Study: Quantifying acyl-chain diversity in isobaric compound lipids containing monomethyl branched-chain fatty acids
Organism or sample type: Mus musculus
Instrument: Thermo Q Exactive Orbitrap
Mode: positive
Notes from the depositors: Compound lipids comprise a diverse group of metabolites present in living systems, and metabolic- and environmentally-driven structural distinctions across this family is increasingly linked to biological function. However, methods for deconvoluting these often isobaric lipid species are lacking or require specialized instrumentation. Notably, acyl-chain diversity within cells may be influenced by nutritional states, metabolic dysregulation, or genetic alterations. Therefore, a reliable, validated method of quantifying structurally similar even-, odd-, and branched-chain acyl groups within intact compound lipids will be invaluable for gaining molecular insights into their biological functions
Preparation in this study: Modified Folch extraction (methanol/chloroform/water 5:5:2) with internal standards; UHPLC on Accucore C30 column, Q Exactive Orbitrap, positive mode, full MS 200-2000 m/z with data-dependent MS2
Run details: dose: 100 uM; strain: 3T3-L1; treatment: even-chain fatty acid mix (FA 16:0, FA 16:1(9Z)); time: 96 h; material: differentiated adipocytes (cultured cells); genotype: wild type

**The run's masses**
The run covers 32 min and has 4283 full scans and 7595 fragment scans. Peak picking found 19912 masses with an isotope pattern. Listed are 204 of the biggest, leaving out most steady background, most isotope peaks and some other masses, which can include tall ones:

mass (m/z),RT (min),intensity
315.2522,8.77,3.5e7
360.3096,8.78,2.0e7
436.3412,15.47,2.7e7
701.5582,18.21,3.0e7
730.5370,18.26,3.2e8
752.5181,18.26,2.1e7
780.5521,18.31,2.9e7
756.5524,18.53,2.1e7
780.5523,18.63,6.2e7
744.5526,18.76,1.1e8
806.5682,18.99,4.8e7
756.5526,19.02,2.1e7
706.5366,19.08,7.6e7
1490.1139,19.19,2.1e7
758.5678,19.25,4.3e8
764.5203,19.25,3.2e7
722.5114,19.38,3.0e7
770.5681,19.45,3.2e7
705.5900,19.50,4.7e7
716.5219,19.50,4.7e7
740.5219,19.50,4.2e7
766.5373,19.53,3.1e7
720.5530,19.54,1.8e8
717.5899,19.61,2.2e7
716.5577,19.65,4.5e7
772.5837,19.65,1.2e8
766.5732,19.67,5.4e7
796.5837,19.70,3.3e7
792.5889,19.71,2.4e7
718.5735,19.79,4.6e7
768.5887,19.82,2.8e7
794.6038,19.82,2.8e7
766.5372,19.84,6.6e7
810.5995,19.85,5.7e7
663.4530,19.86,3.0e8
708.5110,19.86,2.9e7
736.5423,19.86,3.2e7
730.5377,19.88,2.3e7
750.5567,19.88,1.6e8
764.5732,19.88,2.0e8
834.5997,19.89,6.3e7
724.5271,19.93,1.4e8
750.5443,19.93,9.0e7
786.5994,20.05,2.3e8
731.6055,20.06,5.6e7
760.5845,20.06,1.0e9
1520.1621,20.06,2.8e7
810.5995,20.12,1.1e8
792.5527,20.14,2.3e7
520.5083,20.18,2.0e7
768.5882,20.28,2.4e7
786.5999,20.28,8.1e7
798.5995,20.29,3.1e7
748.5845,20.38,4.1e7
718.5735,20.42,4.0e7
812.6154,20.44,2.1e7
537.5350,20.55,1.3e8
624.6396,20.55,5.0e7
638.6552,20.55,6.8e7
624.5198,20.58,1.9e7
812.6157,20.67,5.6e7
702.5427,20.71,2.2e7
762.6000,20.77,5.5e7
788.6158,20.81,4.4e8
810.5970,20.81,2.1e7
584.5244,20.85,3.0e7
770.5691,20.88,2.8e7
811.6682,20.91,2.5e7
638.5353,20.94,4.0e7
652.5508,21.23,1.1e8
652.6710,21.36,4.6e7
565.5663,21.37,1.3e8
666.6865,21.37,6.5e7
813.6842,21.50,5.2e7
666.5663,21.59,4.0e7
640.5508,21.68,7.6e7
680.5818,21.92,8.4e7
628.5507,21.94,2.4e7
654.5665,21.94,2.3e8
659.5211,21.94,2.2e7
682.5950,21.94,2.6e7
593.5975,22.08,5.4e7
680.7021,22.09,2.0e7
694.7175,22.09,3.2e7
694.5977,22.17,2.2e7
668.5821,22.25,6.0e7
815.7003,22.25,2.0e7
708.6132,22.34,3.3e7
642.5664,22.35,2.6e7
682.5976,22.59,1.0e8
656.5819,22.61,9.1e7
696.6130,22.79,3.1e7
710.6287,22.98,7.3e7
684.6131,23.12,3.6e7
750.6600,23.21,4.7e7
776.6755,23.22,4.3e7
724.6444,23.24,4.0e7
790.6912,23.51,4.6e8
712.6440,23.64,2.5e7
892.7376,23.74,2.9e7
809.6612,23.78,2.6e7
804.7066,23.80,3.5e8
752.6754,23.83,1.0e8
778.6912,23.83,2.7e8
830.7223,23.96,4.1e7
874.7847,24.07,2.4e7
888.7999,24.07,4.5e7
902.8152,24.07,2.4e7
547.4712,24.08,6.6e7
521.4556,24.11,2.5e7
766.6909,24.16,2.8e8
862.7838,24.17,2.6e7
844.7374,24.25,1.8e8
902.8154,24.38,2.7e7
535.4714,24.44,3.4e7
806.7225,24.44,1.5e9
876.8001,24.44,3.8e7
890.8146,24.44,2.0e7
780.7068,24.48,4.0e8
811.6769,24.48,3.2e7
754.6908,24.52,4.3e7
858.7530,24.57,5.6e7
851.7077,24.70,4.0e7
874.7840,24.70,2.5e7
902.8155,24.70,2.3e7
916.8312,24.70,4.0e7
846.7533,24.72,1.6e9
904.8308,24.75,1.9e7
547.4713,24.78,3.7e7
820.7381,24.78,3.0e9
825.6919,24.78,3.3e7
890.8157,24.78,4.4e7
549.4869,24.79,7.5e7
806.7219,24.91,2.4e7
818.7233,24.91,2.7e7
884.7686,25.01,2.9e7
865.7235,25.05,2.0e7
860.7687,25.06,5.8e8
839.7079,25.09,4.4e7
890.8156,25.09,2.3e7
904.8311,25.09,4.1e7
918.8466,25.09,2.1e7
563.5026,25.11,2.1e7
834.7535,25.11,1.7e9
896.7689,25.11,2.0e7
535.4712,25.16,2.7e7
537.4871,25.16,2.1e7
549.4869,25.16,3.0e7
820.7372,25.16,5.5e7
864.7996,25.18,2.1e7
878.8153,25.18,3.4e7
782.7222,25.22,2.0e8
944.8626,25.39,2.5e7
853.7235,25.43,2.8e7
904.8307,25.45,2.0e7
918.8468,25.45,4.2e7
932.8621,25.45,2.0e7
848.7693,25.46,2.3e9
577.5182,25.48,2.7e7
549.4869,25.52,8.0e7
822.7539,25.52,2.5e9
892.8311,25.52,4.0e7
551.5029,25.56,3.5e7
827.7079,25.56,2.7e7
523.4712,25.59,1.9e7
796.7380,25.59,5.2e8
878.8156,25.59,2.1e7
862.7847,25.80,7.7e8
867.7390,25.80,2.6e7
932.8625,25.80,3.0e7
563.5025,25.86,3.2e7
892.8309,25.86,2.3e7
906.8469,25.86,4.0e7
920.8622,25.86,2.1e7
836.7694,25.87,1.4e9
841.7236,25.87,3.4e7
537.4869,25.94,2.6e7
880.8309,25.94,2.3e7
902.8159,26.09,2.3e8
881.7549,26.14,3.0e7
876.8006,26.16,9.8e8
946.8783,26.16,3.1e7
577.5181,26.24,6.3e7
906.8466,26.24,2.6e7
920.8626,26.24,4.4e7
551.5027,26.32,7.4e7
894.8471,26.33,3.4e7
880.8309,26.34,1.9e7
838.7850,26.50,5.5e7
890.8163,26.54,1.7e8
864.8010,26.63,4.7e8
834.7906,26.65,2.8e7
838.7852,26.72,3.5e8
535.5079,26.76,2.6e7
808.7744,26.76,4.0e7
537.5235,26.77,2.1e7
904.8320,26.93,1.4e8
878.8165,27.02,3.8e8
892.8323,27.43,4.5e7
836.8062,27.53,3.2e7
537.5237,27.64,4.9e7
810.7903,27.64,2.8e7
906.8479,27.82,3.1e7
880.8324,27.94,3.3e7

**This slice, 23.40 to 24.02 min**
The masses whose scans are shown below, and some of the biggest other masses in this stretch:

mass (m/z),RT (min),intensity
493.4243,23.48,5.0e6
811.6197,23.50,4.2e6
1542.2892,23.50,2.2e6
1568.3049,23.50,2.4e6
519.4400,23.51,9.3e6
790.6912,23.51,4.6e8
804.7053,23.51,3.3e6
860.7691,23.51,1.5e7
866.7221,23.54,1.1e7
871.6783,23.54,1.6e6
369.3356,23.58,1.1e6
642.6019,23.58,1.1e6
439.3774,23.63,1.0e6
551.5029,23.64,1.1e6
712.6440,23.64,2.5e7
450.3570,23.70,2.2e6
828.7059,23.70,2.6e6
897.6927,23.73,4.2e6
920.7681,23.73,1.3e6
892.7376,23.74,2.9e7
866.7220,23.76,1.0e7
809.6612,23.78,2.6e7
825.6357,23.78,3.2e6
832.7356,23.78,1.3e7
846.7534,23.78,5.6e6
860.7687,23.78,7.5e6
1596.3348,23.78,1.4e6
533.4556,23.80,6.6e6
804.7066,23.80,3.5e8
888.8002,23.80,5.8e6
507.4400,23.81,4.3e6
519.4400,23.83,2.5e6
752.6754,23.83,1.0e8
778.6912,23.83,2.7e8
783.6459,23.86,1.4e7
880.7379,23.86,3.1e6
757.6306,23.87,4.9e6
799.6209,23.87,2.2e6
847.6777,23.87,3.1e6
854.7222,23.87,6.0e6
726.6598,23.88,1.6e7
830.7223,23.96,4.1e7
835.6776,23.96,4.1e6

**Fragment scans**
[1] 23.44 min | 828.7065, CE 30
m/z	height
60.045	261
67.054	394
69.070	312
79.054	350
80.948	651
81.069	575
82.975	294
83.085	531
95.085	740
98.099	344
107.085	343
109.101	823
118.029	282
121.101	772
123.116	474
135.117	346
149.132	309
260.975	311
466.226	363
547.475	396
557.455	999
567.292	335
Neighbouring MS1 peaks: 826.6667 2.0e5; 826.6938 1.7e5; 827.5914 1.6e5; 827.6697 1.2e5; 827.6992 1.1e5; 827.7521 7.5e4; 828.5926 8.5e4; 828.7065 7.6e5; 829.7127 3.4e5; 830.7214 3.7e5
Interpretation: Tentative composition C52H94NO6+.
Peaks: 67.054 = C5H7+ | 69.070 = C5H9+ | 79.054 = C6H7+ | 81.069 = C6H9+ | 83.085 = C6H11+ | 95.085 = C7H11+ | 107.085 = C8H11+ | 109.101 = C8H13+ | 121.101 = C9H13+ | 123.116 = C9H15+ | 135.117 = C10H15+ | 149.132 = C11H17+ | 557.455 = C36H61O4+

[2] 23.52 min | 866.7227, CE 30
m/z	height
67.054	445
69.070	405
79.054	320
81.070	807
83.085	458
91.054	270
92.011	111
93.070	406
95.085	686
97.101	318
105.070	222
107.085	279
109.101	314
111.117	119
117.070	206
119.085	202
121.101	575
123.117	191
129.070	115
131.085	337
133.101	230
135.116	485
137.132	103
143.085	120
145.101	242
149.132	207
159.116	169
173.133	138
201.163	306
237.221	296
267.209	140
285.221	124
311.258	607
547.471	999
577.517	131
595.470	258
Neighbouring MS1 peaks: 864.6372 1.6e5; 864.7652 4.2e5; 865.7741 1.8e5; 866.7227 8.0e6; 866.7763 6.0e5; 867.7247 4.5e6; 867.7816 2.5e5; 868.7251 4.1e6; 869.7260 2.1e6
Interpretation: Level 3: TG 52:7 | C55H92O6 | [M+NH4]+. Only the total of carbons and double bonds is known.
Peaks: 67.054 = C5H7+ | 69.070 = C5H9+ | 79.054 = C6H7+ | 81.070 = C6H9+ | 83.085 = C6H11+ | 91.054 = C7H7+ | 93.070 = C7H9+ | 95.085 = C7H11+ | 97.101 = C7H13+ | 105.070 = C8H9+ | 107.085 = C8H11+ | 109.101 = C8H13+ | 111.117 = C8H15+ | 117.070 = C9H9+ | 119.085 = C9H11+ | 121.101 = C9H13+ | 123.117 = C9H15+ | 129.070 = C10H9+ | 131.085 = C10H11+ | 133.101 = C10H13+ | 135.116 = C10H15+ | 137.132 = C10H17+ | 143.085 = C11H11+ | 145.101 = C11H13+ | 149.132 = C11H17+ | 159.116 = C12H15+ | 173.133 = C13H17+ | 201.163 = C15H21+ | 237.221 = C16H29O+ | 267.209 = C20H27+ | 285.221 = C20H29O+ | 311.258 = C19H35O3+ | 547.471 = C35H63O4+ | 577.517 = C37H69O4+ | 595.470 = C39H63O4+

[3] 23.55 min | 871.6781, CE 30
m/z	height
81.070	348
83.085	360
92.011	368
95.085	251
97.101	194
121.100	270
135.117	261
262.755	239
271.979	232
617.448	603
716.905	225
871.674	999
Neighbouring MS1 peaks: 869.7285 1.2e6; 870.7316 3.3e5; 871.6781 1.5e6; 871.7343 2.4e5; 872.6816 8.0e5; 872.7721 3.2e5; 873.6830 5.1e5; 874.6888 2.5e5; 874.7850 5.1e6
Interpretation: Elutes with scan 2, and the two masses fit one molecule, C55H92O6, as [M+NH4]+ there and [M+Na]+ here. That would make the ion C55H92NaO6+.
Peaks: 81.070 = C6H9+ | 83.085 = C6H11+ | 95.085 = C7H11+ | 97.101 = C7H13+ | 121.100 = C9H13+ | 135.117 = C10H15+ | 871.674 = precursor

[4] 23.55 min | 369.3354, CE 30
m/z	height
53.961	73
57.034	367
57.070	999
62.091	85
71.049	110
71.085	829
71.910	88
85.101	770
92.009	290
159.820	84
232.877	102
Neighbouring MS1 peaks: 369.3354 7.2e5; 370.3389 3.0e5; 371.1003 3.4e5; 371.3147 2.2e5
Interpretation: Ion formula C23H45O3+; adduct and structure open.
Peaks: 57.034 = C3H5O+ | 57.070 = C4H9+ | 71.049 = C4H7O+ | 71.085 = C5H11+ | 85.101 = C6H13+

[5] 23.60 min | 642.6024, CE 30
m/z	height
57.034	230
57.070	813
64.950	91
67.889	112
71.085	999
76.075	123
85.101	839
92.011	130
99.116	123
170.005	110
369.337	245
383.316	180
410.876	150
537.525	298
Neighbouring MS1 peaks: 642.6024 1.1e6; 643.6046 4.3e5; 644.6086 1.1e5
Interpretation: Ion formula C39H80NO5+; adduct and structure open.
Peaks: 57.034 = C3H5O+ | 57.070 = C4H9+ | 71.085 = C5H11+ | 85.101 = C6H13+ | 99.116 = C7H15+ | 537.525 = C38H67N+•

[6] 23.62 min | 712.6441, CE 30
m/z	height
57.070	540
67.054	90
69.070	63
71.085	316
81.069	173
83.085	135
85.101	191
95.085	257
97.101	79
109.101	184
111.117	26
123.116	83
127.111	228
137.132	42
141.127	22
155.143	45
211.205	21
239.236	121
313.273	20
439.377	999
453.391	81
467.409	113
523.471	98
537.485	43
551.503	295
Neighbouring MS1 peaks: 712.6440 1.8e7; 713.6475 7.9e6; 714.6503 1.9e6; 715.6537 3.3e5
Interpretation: Level 3: TG 40:0 | C43H82O6 | [M+NH4]+.
Peaks: 57.070 = C4H9+ | 67.054 = C5H7+ | 69.070 = C5H9+ | 71.085 = C5H11+ | 81.069 = C6H9+ | 83.085 = C6H11+ | 85.101 = C6H13+ | 95.085 = C7H11+ | 97.101 = C7H13+ | 109.101 = C8H13+ | 123.116 = C9H15+ | 127.111 = C8H15O+ | 137.132 = C10H17+ | 155.143 = C10H19O+ | 239.236 = C16H31O+ | 439.377 = C27H51O4+ | 467.409 = C29H55O4+ | 523.471 = C33H63O4+ (loss of C10H23NO2) | 537.485 = C34H65O4+ (loss of C9H21NO2) | 551.503 = C35H67O4+ (loss of C8H19NO2)

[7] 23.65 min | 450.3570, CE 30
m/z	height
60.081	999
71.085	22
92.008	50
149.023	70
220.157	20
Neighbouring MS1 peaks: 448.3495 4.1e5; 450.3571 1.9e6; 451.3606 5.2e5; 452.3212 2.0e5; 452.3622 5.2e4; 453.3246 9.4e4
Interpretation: Ion formula C27H48NO4+; adduct and structure open. A better scan would help confirm this.
Peaks: 60.081 = C3H10N+ | 149.023 = C8H5O3+

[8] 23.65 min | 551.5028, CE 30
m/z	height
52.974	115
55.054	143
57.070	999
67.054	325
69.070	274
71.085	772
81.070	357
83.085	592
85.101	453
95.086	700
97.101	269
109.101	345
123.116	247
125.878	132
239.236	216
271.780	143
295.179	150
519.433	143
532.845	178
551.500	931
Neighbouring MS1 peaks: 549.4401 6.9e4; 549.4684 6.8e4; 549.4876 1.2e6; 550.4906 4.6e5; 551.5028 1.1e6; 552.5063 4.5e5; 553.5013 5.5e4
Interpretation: Ion formula C35H67O4+; adduct and structure open. Class: Glycerolipids.
Peaks: 55.054 = C4H7+ | 57.070 = C4H9+ | 67.054 = C5H7+ | 69.070 = C5H9+ | 71.085 = C5H11+ | 81.070 = C6H9+ | 83.085 = C6H11+ | 85.101 = C6H13+ | 95.086 = C7H11+ | 97.101 = C7H13+ | 109.101 = C8H13+ | 123.116 = C9H15+ | 239.236 = C16H31O+ | 551.500 = precursor

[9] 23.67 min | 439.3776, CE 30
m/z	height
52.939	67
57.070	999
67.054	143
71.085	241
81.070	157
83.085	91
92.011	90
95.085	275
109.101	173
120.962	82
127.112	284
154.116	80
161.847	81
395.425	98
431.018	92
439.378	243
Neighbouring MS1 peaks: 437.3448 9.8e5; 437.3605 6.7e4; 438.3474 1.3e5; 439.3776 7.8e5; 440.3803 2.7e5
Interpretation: Elutes with scan 6, whose fragments include this mass, so it may be a piece formed before the scan. From this scan alone: Ion formula C27H51O4+; adduct and structure open.
Peaks: 57.070 = C4H9+ | 67.054 = C5H7+ | 71.085 = C5H11+ | 81.070 = C6H9+ | 83.085 = C6H11+ | 95.085 = C7H11+ | 109.101 = C8H13+ | 127.112 = C8H15O+ | 439.378 = precursor

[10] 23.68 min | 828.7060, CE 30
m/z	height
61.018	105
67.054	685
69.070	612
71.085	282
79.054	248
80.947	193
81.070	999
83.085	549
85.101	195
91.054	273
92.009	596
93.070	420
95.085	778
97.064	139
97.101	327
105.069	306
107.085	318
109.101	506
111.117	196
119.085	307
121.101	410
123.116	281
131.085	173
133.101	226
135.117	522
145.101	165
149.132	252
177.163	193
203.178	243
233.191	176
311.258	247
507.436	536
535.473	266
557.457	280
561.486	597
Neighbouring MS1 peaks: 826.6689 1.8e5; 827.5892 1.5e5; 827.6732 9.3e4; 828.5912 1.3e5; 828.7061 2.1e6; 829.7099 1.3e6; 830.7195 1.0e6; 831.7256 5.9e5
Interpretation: Tentative composition C52H94NO6+.
Peaks: 67.054 = C5H7+ | 69.070 = C5H9+ | 71.085 = C5H11+ | 79.054 = C6H7+ | 81.070 = C6H9+ | 83.085 = C6H11+ | 85.101 = C6H13+ | 91.054 = C7H7+ | 93.070 = C7H9+ | 95.085 = C7H11+ | 97.064 = C6H9O+ | 97.101 = C7H13+ | 105.069 = C8H9+ | 107.085 = C8H11+ | 109.101 = C8H13+ | 111.117 = C8H15+ | 119.085 = C9H11+ | 121.101 = C9H13+ | 123.116 = C9H15+ | 131.085 = C10H11+ | 133.101 = C10H13+ | 135.117 = C10H15+ | 145.101 = C11H13+ | 149.132 = C11H17+ | 177.163 = C13H21+ | 203.178 = C15H23+ | 311.258 = C19H35O3+ | 535.473 = C37H61NO+• | 561.486 = C36H65O4+

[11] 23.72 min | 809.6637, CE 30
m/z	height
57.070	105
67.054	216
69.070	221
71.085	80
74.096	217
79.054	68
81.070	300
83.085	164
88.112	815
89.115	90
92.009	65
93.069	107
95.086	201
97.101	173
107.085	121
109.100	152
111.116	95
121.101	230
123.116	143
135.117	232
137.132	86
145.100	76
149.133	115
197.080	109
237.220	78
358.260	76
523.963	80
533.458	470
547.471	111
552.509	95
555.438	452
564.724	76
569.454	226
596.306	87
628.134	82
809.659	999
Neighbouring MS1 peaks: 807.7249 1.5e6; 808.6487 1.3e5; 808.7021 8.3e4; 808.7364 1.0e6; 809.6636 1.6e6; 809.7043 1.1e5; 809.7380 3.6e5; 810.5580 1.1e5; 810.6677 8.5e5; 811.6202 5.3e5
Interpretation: Ion formula C50H90NaO6+; adduct and structure open. A better scan would help confirm this.
Peaks: 57.070 = C4H9+ | 67.054 = C5H7+ | 69.070 = C5H9+ | 71.085 = C5H11+ | 79.054 = C6H7+ | 81.070 = C6H9+ | 83.085 = C6H11+ | 93.069 = C7H9+ | 95.086 = C7H11+ | 97.101 = C7H13+ | 107.085 = C8H11+ | 109.100 = C8H13+ | 111.116 = C8H15+ | 121.101 = C9H13+ | 123.116 = C9H15+ | 135.117 = C10H15+ | 137.132 = C10H17+ | 145.100 = C11H13+ | 149.133 = C11H17+ | 197.080 = C10H13O4+ | 237.220 = C16H29O+ | 547.471 = C35H63O4+ | 809.659 = precursor

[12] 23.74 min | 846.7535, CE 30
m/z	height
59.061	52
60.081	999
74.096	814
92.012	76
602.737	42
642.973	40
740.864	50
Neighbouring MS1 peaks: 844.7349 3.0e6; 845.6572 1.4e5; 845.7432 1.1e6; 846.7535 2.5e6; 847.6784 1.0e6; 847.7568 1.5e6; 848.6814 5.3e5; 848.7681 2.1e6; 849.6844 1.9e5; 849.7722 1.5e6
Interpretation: Tentative composition C53H100NO6+.

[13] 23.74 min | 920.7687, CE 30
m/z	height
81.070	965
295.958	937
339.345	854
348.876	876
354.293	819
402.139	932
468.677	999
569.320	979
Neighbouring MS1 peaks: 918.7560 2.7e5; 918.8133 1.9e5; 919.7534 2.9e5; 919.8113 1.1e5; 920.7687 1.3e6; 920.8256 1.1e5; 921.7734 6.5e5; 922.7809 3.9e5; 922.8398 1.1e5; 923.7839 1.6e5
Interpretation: Tentative composition C59H102NO6+. Some main peaks are unassigned, so the spectrum may be mixed.

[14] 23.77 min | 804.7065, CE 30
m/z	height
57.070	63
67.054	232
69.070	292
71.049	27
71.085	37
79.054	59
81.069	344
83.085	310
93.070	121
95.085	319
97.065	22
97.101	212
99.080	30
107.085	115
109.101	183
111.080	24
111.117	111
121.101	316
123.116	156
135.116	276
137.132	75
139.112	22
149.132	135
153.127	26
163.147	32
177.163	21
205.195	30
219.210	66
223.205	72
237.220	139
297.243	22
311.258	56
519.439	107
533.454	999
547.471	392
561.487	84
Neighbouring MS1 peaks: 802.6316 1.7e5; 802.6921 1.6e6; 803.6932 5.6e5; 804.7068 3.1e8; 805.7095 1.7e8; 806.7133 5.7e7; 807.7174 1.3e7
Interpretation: Elutes with scan 11, and together they fit one molecule, C50H90O6, as [M+Na]+ there and [M+NH4]+ here. Level 3: TG 47:3 | C50H90O6 | [M+NH4]+. Only the total of carbons and double bonds is known.
Peaks: 57.070 = C4H9+ | 67.054 = C5H7+ | 69.070 = C5H9+ | 79.054 = C6H7+ | 81.069 = C6H9+ | 83.085 = C6H11+ | 93.070 = C7H9+ | 95.085 = C7H11+ | 97.101 = C7H13+ | 107.085 = C8H11+ | 109.101 = C8H13+ | 111.117 = C8H15+ | 121.101 = C9H13+ | 123.116 = C9H15+ | 135.116 = C10H15+ | 137.132 = C10H17+ | 149.132 = C11H17+ | 219.210 = C16H27+ | 223.205 = C15H27O+ | 237.220 = C16H29O+ | 311.258 = C19H35O3+ | 519.439 = C33H59O4+ | 533.454 = C34H61O4+ | 547.471 = C35H63O4+ | 561.487 = C36H65O4+

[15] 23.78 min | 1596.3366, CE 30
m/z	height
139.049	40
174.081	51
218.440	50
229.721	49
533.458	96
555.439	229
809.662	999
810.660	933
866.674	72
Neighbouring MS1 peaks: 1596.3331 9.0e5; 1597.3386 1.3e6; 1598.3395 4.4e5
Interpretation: Elutes with scan 14, and together they fit one molecule, C50H90O6, as [M+NH4]+ there and [2M+Na]+ here. That would make the ion C100H180NaO12+.

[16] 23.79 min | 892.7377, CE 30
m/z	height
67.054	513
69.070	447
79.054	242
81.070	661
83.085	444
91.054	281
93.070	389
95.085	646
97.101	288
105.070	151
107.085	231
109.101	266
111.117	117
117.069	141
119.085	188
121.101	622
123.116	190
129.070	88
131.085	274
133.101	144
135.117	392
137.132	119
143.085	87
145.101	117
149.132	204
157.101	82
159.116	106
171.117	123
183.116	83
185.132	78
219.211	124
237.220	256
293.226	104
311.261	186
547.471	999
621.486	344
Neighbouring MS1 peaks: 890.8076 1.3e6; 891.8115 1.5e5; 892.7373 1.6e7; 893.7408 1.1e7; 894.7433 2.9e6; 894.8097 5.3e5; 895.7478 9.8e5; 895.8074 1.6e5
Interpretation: Level 3: TG 54:8 | C57H94O6 | [M+NH4]+.
Peaks: 67.054 = C5H7+ | 69.070 = C5H9+ | 79.054 = C6H7+ | 81.070 = C6H9+ | 83.085 = C6H11+ | 91.054 = C7H7+ | 93.070 = C7H9+ | 95.085 = C7H11+ | 97.101 = C7H13+ | 105.070 = C8H9+ | 107.085 = C8H11+ | 109.101 = C8H13+ | 111.117 = C8H15+ | 117.069 = C9H9+ | 119.085 = C9H11+ | 121.101 = C9H13+ | 123.116 = C9H15+ | 129.070 = C10H9+ | 131.085 = C10H11+ | 133.101 = C10H13+ | 135.117 = C10H15+ | 137.132 = C10H17+ | 143.085 = C11H11+ | 145.101 = C11H13+ | 149.132 = C11H17+ | 157.101 = C12H13+ | 159.116 = C12H15+ | 171.117 = C13H15+ | 183.116 = C14H15+ | 185.132 = C14H17+ | 219.211 = C16H27+ | 237.220 = C16H29O+ | 293.226 = C22H29+ | 311.261 = C22H33N+• | 547.471 = C35H63O4+ | 621.486 = C41H65O4+

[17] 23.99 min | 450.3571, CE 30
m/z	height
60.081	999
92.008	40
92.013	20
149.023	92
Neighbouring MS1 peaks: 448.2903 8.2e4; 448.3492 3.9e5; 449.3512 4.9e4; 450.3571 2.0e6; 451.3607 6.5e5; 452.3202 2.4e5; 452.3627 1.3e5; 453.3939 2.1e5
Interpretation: Ion formula C27H48NO4+; adduct and structure open. A better scan would help confirm this.
Peaks: 60.081 = C3H10N+ | 149.023 = C8H5O3+

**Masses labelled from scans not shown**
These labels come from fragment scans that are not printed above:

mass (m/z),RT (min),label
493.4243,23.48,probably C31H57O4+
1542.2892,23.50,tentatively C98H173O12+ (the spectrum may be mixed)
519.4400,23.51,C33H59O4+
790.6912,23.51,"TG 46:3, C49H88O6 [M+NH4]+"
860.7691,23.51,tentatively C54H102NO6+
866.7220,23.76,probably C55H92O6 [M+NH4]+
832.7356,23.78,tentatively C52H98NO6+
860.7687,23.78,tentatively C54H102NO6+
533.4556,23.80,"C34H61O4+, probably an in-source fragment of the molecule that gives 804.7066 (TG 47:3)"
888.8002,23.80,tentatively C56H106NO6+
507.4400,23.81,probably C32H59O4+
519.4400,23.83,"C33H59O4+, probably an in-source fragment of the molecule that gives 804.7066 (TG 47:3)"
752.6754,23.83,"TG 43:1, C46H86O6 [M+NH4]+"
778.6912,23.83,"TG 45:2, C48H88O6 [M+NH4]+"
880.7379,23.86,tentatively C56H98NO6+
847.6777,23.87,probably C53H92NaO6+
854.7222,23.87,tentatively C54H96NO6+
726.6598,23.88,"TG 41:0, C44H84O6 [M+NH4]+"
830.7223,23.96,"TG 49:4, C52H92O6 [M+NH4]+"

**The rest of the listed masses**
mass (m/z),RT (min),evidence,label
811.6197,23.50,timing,probably [M+K]+ of the molecule that gives 790.6912 (TG 46:3)
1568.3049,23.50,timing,probably [2M+Na]+ of the molecule that gives 790.6912 (TG 46:3)
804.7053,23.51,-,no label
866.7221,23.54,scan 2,"TG 52:7, C55H92O6 [M+NH4]+"
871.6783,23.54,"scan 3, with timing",probably [M+Na]+ of the molecule that gives 866.7221 (TG 52:7)
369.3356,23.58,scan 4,C23H45O3+
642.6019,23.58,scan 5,C39H80NO5+
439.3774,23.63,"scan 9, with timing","C27H51O4+, probably an in-source fragment of the molecule that gives 712.6440 (TG 40:0)"
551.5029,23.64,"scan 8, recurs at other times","C35H67O4+ (perhaps background, or a peak's tail)"
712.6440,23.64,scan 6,"TG 40:0, C43H82O6 [M+NH4]+"
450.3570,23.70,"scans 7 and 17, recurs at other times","probably C27H48NO4+ (perhaps background, or a peak's tail)"
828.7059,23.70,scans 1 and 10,tentatively C52H94NO6+
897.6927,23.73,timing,probably [M+Na]+ of the molecule that gives 892.7376 (TG 54:8)
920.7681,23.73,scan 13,tentatively C59H102NO6+ (the spectrum may be mixed)
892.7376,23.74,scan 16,"TG 54:8, C57H94O6 [M+NH4]+"
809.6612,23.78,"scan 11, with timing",probably [M+Na]+ of the molecule that gives 804.7066 (TG 47:3)
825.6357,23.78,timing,probably [M+K]+ of the molecule that gives 804.7066 (TG 47:3)
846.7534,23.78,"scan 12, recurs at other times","tentatively C53H100NO6+ (perhaps background, or a peak's tail)"
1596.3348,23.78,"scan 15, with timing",probably [2M+Na]+ of the molecule that gives 804.7066 (TG 47:3)
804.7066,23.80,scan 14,"TG 47:3, C50H90O6 [M+NH4]+"
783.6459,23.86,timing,probably [M+Na]+ of the molecule that gives 778.6912 (TG 45:2)
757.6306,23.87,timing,probably [M+Na]+ of the molecule that gives 752.6754 (TG 43:1)
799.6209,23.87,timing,probably [M+K]+ of the molecule that gives 778.6912 (TG 45:2)
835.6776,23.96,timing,probably [M+Na]+ of the molecule that gives 830.7223 (TG 49:4)

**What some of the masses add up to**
- At 23.51 min, 3 masses probably come from one molecule, TG 46:3 (C49H88O6): 790.6912 [M+NH4]+, 811.6197 [M+K]+ and 1568.3049 [2M+Na]+.
- At 23.54 min, 2 masses probably come from one molecule, TG 52:7 (C55H92O6): 866.7221 [M+NH4]+ and 871.6783 [M+Na]+.
- At 23.64 min, 2 masses probably come from one molecule, TG 40:0 (C43H82O6): 712.6440 [M+NH4]+ and 439.3774 fragment.
- At 23.74 min, 2 masses probably come from one molecule, TG 54:8 (C57H94O6): 892.7376 [M+NH4]+ and 897.6927 [M+Na]+.
- At 23.80 min, 6 masses probably come from one molecule, TG 47:3 (C50H90O6): 804.7066 [M+NH4]+, 809.6612 [M+Na]+, 825.6357 [M+K]+, 1596.3348 [2M+Na]+, 519.4400 fragment and 533.4556 fragment.
- At 23.83 min, 3 masses probably come from one molecule, TG 45:2 (C48H88O6): 778.6912 [M+NH4]+, 783.6459 [M+Na]+ and 799.6209 [M+K]+.
- At 23.83 min, 2 masses probably come from one molecule, TG 43:1 (C46H86O6): 752.6754 [M+NH4]+ and 757.6306 [M+Na]+.
- At 23.96 min, 2 masses probably come from one molecule, TG 49:4 (C52H92O6): 830.7223 [M+NH4]+ and 835.6776 [M+Na]+.